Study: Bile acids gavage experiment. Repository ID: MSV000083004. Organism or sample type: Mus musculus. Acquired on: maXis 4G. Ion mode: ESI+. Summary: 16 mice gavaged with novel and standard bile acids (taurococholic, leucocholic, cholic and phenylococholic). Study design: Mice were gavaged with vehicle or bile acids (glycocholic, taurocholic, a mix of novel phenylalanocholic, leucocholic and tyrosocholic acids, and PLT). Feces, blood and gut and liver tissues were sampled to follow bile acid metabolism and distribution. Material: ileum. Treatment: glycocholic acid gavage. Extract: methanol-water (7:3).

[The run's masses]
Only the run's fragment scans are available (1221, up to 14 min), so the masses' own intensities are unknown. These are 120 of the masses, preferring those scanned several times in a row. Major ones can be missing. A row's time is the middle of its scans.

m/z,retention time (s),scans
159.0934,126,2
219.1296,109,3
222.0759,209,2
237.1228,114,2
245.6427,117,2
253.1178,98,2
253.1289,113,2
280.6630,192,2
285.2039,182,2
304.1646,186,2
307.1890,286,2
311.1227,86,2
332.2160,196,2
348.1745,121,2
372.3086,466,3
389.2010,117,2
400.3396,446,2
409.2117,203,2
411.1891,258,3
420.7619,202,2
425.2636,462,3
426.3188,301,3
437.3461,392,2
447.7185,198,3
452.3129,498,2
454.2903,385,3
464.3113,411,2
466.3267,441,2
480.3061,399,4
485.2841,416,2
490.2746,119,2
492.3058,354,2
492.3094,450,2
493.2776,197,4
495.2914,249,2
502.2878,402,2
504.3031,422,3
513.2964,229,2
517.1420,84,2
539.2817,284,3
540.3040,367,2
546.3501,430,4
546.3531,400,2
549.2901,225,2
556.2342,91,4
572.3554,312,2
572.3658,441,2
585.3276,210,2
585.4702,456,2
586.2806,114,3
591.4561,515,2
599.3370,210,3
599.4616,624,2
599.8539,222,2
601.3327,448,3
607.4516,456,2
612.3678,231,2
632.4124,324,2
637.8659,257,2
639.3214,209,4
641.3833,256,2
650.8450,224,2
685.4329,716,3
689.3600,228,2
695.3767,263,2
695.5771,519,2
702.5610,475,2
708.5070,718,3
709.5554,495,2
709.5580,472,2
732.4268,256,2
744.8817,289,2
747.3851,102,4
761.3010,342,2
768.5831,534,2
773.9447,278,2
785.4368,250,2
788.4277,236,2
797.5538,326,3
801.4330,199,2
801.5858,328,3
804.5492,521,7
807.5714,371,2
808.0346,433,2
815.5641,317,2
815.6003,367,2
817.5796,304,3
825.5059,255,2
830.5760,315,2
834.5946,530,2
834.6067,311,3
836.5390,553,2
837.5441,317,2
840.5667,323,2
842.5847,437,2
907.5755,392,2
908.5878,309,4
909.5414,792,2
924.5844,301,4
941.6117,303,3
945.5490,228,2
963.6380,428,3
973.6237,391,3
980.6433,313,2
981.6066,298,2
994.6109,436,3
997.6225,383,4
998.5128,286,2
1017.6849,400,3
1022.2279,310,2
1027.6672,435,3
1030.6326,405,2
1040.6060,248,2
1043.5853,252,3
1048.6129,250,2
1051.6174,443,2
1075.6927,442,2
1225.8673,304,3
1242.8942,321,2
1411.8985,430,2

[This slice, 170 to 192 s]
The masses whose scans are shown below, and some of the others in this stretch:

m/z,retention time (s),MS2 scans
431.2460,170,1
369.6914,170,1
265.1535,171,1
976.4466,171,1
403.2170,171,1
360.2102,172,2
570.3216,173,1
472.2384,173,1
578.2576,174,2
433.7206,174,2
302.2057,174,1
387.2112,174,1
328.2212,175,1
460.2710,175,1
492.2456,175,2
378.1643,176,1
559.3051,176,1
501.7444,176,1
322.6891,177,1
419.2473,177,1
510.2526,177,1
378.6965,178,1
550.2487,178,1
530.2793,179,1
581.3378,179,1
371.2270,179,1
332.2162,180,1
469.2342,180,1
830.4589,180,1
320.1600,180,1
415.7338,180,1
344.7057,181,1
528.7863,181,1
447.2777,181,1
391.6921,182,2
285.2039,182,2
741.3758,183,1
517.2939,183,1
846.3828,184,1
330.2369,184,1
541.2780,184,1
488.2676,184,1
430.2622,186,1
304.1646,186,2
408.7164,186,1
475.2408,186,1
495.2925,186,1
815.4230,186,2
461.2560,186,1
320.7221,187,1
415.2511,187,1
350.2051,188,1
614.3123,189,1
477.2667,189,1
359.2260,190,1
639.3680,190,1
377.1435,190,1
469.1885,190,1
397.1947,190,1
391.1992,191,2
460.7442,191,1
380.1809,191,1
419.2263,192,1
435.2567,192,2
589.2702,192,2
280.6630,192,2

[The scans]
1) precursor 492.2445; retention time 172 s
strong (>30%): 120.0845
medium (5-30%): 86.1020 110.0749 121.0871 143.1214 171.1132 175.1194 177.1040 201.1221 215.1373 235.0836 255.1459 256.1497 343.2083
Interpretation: Ion formula probably C28H34N3O5+. A better scan would help confirm this.

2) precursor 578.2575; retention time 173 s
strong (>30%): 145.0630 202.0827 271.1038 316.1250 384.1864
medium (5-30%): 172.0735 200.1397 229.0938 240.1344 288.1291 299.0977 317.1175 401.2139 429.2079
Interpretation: Ion C22H40N7O9S+, likely [M+H]+ of C22H39N7O9S; structure open. Estimated probability 0.90. Class: Polypeptides.
Peaks:
  145.0630 C8H7N3+•
  200.1397 C9H18N3O2+
  202.0827 C7H12N3O4+
  229.0938 C8H13N4O4+
  240.1344 C11H18N3O3+
  316.1250 C11H18N5O6+
  384.1864 C20H26N5OS+

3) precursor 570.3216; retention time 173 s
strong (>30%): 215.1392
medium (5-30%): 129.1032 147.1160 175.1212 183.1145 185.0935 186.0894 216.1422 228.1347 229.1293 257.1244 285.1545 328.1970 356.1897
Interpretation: Ion C25H44N7O8+, likely [M+H]+ of C25H43N7O8; structure open. Estimated probability 0.70.
Peaks:
  129.1032 C6H13N2O+
  215.1392 C10H19N2O3+
  228.1347 C10H18N3O3+
  229.1293 C9H17N4O3+
  285.1545 C11H25O8+
  356.1897 C10H26N7O7+

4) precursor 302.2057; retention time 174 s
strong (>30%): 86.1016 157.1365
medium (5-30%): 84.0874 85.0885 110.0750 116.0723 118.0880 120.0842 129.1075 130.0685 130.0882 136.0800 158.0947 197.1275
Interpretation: Ion formula probably C14H28N3O4+. Much of the strong signal is not assigned to this ion.

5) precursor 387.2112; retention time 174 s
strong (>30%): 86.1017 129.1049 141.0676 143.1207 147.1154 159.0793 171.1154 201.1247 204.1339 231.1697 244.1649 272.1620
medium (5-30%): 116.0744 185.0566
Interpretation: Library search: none. Formula: undetermined.

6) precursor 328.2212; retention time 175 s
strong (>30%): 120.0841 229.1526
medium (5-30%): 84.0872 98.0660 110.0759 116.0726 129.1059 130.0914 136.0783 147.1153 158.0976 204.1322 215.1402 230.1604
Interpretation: Ion formula probably C16H30N3O4+. A better scan would help confirm this. Much of the strong signal is not assigned to this ion.

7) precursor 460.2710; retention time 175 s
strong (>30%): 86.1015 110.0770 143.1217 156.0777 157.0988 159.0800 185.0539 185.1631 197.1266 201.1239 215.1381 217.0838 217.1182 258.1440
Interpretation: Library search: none. Formula: undetermined.

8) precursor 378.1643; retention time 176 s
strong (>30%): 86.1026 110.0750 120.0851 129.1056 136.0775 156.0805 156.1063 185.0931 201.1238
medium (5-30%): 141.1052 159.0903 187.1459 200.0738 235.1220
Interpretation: Ion formula probably C18H24N3O6+. Another ion of the same compound would help confirm this. Much of the strong signal is not assigned to this ion.

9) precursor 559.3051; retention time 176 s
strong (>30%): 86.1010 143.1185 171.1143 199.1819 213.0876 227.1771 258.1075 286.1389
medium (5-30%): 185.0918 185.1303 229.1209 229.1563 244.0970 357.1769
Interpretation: Ion C24H43N6O9+, likely [M+H]+ of C24H42N6O9; structure open. Estimated probability 0.88. Class: Carboxylic acids and derivatives. A better scan would help confirm this.
Peaks:
  143.1185 C7H15N2O+
  185.0918 C8H13N2O3+
  213.0876 C9H13N2O4+
  229.1209 C11H13N6+
  244.0970 C14H14NO3+
  258.1075 C8H14N6O4+•
  357.1769 C15H25N4O6+

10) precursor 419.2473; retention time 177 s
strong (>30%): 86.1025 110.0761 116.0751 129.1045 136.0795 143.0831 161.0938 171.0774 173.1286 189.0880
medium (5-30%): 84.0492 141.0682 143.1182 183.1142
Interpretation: The ion is C18H35N4O7+. A better scan would help confirm this.

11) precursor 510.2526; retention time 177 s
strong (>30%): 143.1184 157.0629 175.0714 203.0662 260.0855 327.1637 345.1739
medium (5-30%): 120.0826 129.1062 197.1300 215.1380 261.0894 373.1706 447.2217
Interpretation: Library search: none. Formula: undetermined. Low-mass fragments fit 143.1184 C7H15N2O+.

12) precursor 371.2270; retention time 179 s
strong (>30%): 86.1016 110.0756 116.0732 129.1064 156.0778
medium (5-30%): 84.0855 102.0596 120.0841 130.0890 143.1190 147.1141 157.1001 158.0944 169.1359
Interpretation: Ion formula probably C17H31N4O5+. The call may need more than this one scan. Much of the strong signal is not assigned to this ion.

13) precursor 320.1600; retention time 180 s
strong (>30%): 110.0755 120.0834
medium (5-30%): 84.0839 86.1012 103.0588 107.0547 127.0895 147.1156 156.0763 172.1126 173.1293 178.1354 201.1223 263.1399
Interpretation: Ion formula probably C16H22N3O4+. The call may need more than this one scan. Much of the strong signal is not assigned to this ion.

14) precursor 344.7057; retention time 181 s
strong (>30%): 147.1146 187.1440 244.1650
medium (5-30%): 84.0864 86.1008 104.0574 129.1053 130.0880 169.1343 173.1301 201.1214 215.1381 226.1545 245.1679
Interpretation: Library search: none. Formula: undetermined.

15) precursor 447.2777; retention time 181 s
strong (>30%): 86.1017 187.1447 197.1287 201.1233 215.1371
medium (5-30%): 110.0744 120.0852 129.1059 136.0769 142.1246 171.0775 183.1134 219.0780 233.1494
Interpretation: Ion formula probably C20H39N4O7+. The call may need more than this one scan. Estimated probability 0.52.
Peaks:
  136.0769 C8H10NO+
  171.0775 C7H11N2O3+
  183.1134 C9H15N2O2+
  187.1447 C9H19N2O2+
  197.1287 C10H17N2O2+
  201.1233 C9H17N2O3+
  233.1494 C10H21N2O4+

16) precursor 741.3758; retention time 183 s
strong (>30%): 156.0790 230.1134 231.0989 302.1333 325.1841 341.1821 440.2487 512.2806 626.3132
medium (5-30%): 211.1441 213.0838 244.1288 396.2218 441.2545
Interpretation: Ion formula probably C32H53N8O12+. Estimated probability 0.70.
Peaks:
  211.1441 C11H19N2O2+
  230.1134 C9H16N3O4+
  244.1288 C10H18N3O4+
  325.1841 C10H25N6O6+
  626.3132 C27H44N7O10+

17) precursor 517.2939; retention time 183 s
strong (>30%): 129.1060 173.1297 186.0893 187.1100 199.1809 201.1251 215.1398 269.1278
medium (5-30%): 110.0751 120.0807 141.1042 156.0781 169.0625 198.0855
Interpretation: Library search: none. Formula: undetermined. Low-mass fragments fit 120.0807 C8H10N+. Commonly read as 120.0807 (phenylalanine immonium), though other structures fit.

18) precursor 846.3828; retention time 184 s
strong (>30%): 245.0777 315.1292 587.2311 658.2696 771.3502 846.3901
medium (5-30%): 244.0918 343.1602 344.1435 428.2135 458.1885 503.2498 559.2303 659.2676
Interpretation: Ion formula probably C34H56N9O16+. Estimated probability 0.65.
Peaks:
  244.0918 C7H12N6O4+•
  659.2676 C29H43N2O15+
  771.3502 C32H51N8O14+
  846.3901 C34H56N9O16+ precursor

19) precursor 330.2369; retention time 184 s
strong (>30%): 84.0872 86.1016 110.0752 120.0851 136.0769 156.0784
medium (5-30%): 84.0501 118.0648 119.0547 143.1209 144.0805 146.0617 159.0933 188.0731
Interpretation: Ion formula probably C16H32N3O4+. The call may need more than this one scan. Much of the strong signal is not assigned to this ion.

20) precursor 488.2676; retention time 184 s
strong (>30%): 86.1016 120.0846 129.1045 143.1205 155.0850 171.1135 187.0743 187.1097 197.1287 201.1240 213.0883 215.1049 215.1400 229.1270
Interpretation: Ion formula probably C21H38N5O8+. A better scan would help confirm this. Estimated probability 0.72.
Peaks:
  155.0850 C12H11+
  171.1135 C8H15N2O2+
  187.0743 C10H9N3O+•
  187.1097 C11H13N3+•
  197.1287 C10H17N2O2+
  201.1240 C9H17N2O3+
  213.0883 C9H13N2O4+
  215.1049 C12H13N3O+•
  215.1400 C10H19N2O3+

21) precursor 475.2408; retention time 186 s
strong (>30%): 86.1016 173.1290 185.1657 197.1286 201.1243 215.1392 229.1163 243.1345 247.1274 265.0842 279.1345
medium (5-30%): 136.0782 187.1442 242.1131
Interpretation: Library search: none. Formula: undetermined. Low-mass fragments fit 173.1290 C8H17N2O2+.

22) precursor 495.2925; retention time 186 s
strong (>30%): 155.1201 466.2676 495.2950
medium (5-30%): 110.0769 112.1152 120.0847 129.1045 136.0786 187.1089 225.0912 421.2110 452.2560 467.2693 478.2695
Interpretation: Ion formula probably C28H39N4O4+. A better scan would help confirm this.

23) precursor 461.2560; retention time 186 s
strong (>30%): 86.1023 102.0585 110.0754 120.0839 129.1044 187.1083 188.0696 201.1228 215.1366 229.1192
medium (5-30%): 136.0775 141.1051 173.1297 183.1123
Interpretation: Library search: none. Formula: undetermined.

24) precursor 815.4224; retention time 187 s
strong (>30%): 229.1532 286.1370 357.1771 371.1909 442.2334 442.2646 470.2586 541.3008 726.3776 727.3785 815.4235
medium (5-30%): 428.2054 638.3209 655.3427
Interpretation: Ion formula probably C34H59N10O13+. Estimated probability 0.69.
Peaks:
  726.3776 C31H52N9O11+
  727.3785 C32H53N7O12+•
  815.4235 C34H59N10O13+ precursor

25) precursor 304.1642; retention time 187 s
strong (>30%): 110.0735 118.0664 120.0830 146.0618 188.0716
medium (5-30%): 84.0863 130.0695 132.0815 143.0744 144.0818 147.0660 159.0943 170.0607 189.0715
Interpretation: The ion is C16H22N3O3+. A better scan would help confirm this.

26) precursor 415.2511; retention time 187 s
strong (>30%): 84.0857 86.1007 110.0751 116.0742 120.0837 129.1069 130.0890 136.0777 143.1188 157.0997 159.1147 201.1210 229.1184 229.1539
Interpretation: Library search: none. Formula: undetermined. Low-mass fragments fit 143.1188 C7H15N2O+.

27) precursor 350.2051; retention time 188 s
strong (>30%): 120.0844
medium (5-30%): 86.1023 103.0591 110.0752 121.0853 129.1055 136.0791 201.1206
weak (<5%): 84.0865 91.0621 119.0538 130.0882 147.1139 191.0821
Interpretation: Ion C18H28N3O4+, likely [M+H]+ of C18H27N3O4; structure open. Much of the strong signal is not assigned to this ion.

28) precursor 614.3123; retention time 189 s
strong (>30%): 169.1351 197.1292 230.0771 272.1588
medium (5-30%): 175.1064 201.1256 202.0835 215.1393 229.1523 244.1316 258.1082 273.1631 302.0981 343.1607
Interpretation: Ion C26H44N7O10+, likely [M+H]+ of C26H43N7O10; structure open. Estimated probability 0.86. Class: Polypeptides.
Peaks:
  197.1292 C10H17N2O2+
  201.1256 C12H15N3+•
  215.1393 C10H19N2O3+
  230.0771 C8H12N3O5+
  244.1316 C11H14N7+
  258.1082 C10H16N3O5+
  272.1588 C10H20N6O3+•

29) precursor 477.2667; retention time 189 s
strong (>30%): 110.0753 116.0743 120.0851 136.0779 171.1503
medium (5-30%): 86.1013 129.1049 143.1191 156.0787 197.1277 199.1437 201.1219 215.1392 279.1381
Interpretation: Ion formula probably C24H37N4O6+. A better scan would help confirm this. Much of the strong signal is not assigned to this ion.

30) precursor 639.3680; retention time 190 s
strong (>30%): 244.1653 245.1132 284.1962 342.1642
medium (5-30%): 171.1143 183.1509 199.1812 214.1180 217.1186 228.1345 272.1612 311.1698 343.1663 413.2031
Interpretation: Ion C30H51N6O9+, likely [M+H]+ of C30H50N6O9; structure open. Estimated probability 0.88. Class: Polypeptides. A better scan would help confirm this.
Peaks:
  199.1812 C11H23N2O+
  217.1186 C9H17N2O4+
  228.1345 C10H18N3O3+
  244.1653 C11H22N3O3+
  245.1132 C10H17N2O5+
  272.1612 C12H22N3O4+
  311.1698 C13H27O8+
  413.2031 C18H29N4O7+

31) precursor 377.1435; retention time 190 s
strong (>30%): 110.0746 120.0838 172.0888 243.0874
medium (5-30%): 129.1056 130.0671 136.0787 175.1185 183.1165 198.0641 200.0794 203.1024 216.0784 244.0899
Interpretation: Tentatively Riboflavin, Cc1cc2nc3c(=O)[nH]c(=O)nc-3n(CC(O)C(O)C(O)CO)c2cc1C (C17H20N4O6, [M+H]+). Estimated probability 0.58. Class: Pteridines and derivatives.
Chance of each structure for C17H20N4O6 [M+H]+:
  0.58 Riboflavin, Cc1cc2nc3c(=O)[nH]c(=O)nc-3n(CC(O)C(O)C(O)CO)c2cc1C
  0.07 Cc1ccc2c(nc3c(=O)[nH]c(=O)nc-3n2CC(O)C(O)C(O)CO)c1C
  0.03 Cc1cc2nc3[nH]c(=O)n(CC(O)C(O)C(O)CO)c(=O)c3nc2cc1C
  0.32 none of these
Peaks:
  172.0888 C12H12O+•
  175.1185 C6H15N4O2+
  183.1165 C14H15+
  198.0641 C8H10N2O4+•
  200.0794 C8H12N2O4+•
  203.1024 C8H15N2O4+
  216.0784 C13H12O3+•

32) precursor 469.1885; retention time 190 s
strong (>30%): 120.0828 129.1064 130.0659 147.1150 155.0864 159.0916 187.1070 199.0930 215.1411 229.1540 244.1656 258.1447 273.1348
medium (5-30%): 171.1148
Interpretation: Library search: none. Formula: undetermined. Low-mass fragments fit 159.0916 C10H11N2+, 155.0864 C12H11+, 130.0659 C9H8N+. Commonly read as 159.0916 (tryptophan immonium), 130.0659 (indole methylene), though other structures fit.

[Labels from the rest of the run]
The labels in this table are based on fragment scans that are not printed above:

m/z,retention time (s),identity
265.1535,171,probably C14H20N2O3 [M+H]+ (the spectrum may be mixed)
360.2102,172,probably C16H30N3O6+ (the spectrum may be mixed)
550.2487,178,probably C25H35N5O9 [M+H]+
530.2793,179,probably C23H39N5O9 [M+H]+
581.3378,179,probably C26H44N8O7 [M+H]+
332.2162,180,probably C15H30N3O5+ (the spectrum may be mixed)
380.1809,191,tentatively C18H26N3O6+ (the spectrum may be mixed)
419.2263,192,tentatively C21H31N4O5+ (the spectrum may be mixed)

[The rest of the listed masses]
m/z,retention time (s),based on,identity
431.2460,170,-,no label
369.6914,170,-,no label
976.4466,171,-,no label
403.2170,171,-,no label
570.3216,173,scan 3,probably C25H43N7O8 [M+H]+
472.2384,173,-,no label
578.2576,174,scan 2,probably C22H39N7O9S [M+H]+
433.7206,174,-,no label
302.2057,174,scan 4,tentatively C14H28N3O4+ (the spectrum may be mixed)
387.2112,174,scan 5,no label
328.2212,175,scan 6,tentatively C16H30N3O4+ (the spectrum may be mixed)
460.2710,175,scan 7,no label
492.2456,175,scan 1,tentatively C28H34N3O5+
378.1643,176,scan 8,tentatively C18H24N3O6+ (the spectrum may be mixed)
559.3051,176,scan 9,probably C24H42N6O9 [M+H]+
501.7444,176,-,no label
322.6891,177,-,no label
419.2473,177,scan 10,probably C18H35N4O7+
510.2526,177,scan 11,no label
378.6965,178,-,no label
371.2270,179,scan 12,tentatively C17H31N4O5+ (the spectrum may be mixed)
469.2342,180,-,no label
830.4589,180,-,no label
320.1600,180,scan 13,tentatively C16H22N3O4+ (the spectrum may be mixed)
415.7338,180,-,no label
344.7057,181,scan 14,no label
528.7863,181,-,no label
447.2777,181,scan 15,tentatively C20H39N4O7+
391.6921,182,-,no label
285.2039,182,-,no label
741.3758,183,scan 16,tentatively C32H53N8O12+
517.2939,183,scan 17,no label
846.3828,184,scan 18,tentatively C34H56N9O16+
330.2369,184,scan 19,tentatively C16H32N3O4+ (the spectrum may be mixed)
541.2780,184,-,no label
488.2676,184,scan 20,tentatively C21H38N5O8+
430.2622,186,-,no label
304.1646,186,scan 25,probably C16H22N3O3+
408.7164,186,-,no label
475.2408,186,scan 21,no label
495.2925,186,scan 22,tentatively C28H39N4O4+
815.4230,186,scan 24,tentatively C34H59N10O13+
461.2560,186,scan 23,no label
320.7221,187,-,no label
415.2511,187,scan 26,no label
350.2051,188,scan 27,probably C18H27N3O4 [M+H]+ (the spectrum may be mixed)
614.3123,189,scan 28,probably C26H43N7O10 [M+H]+
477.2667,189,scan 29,tentatively C24H37N4O6+ (the spectrum may be mixed)
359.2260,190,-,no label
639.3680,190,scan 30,probably C30H50N6O9 [M+H]+
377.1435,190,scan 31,"tentatively Riboflavin, C17H20N4O6 [M+H]+"
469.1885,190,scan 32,no label
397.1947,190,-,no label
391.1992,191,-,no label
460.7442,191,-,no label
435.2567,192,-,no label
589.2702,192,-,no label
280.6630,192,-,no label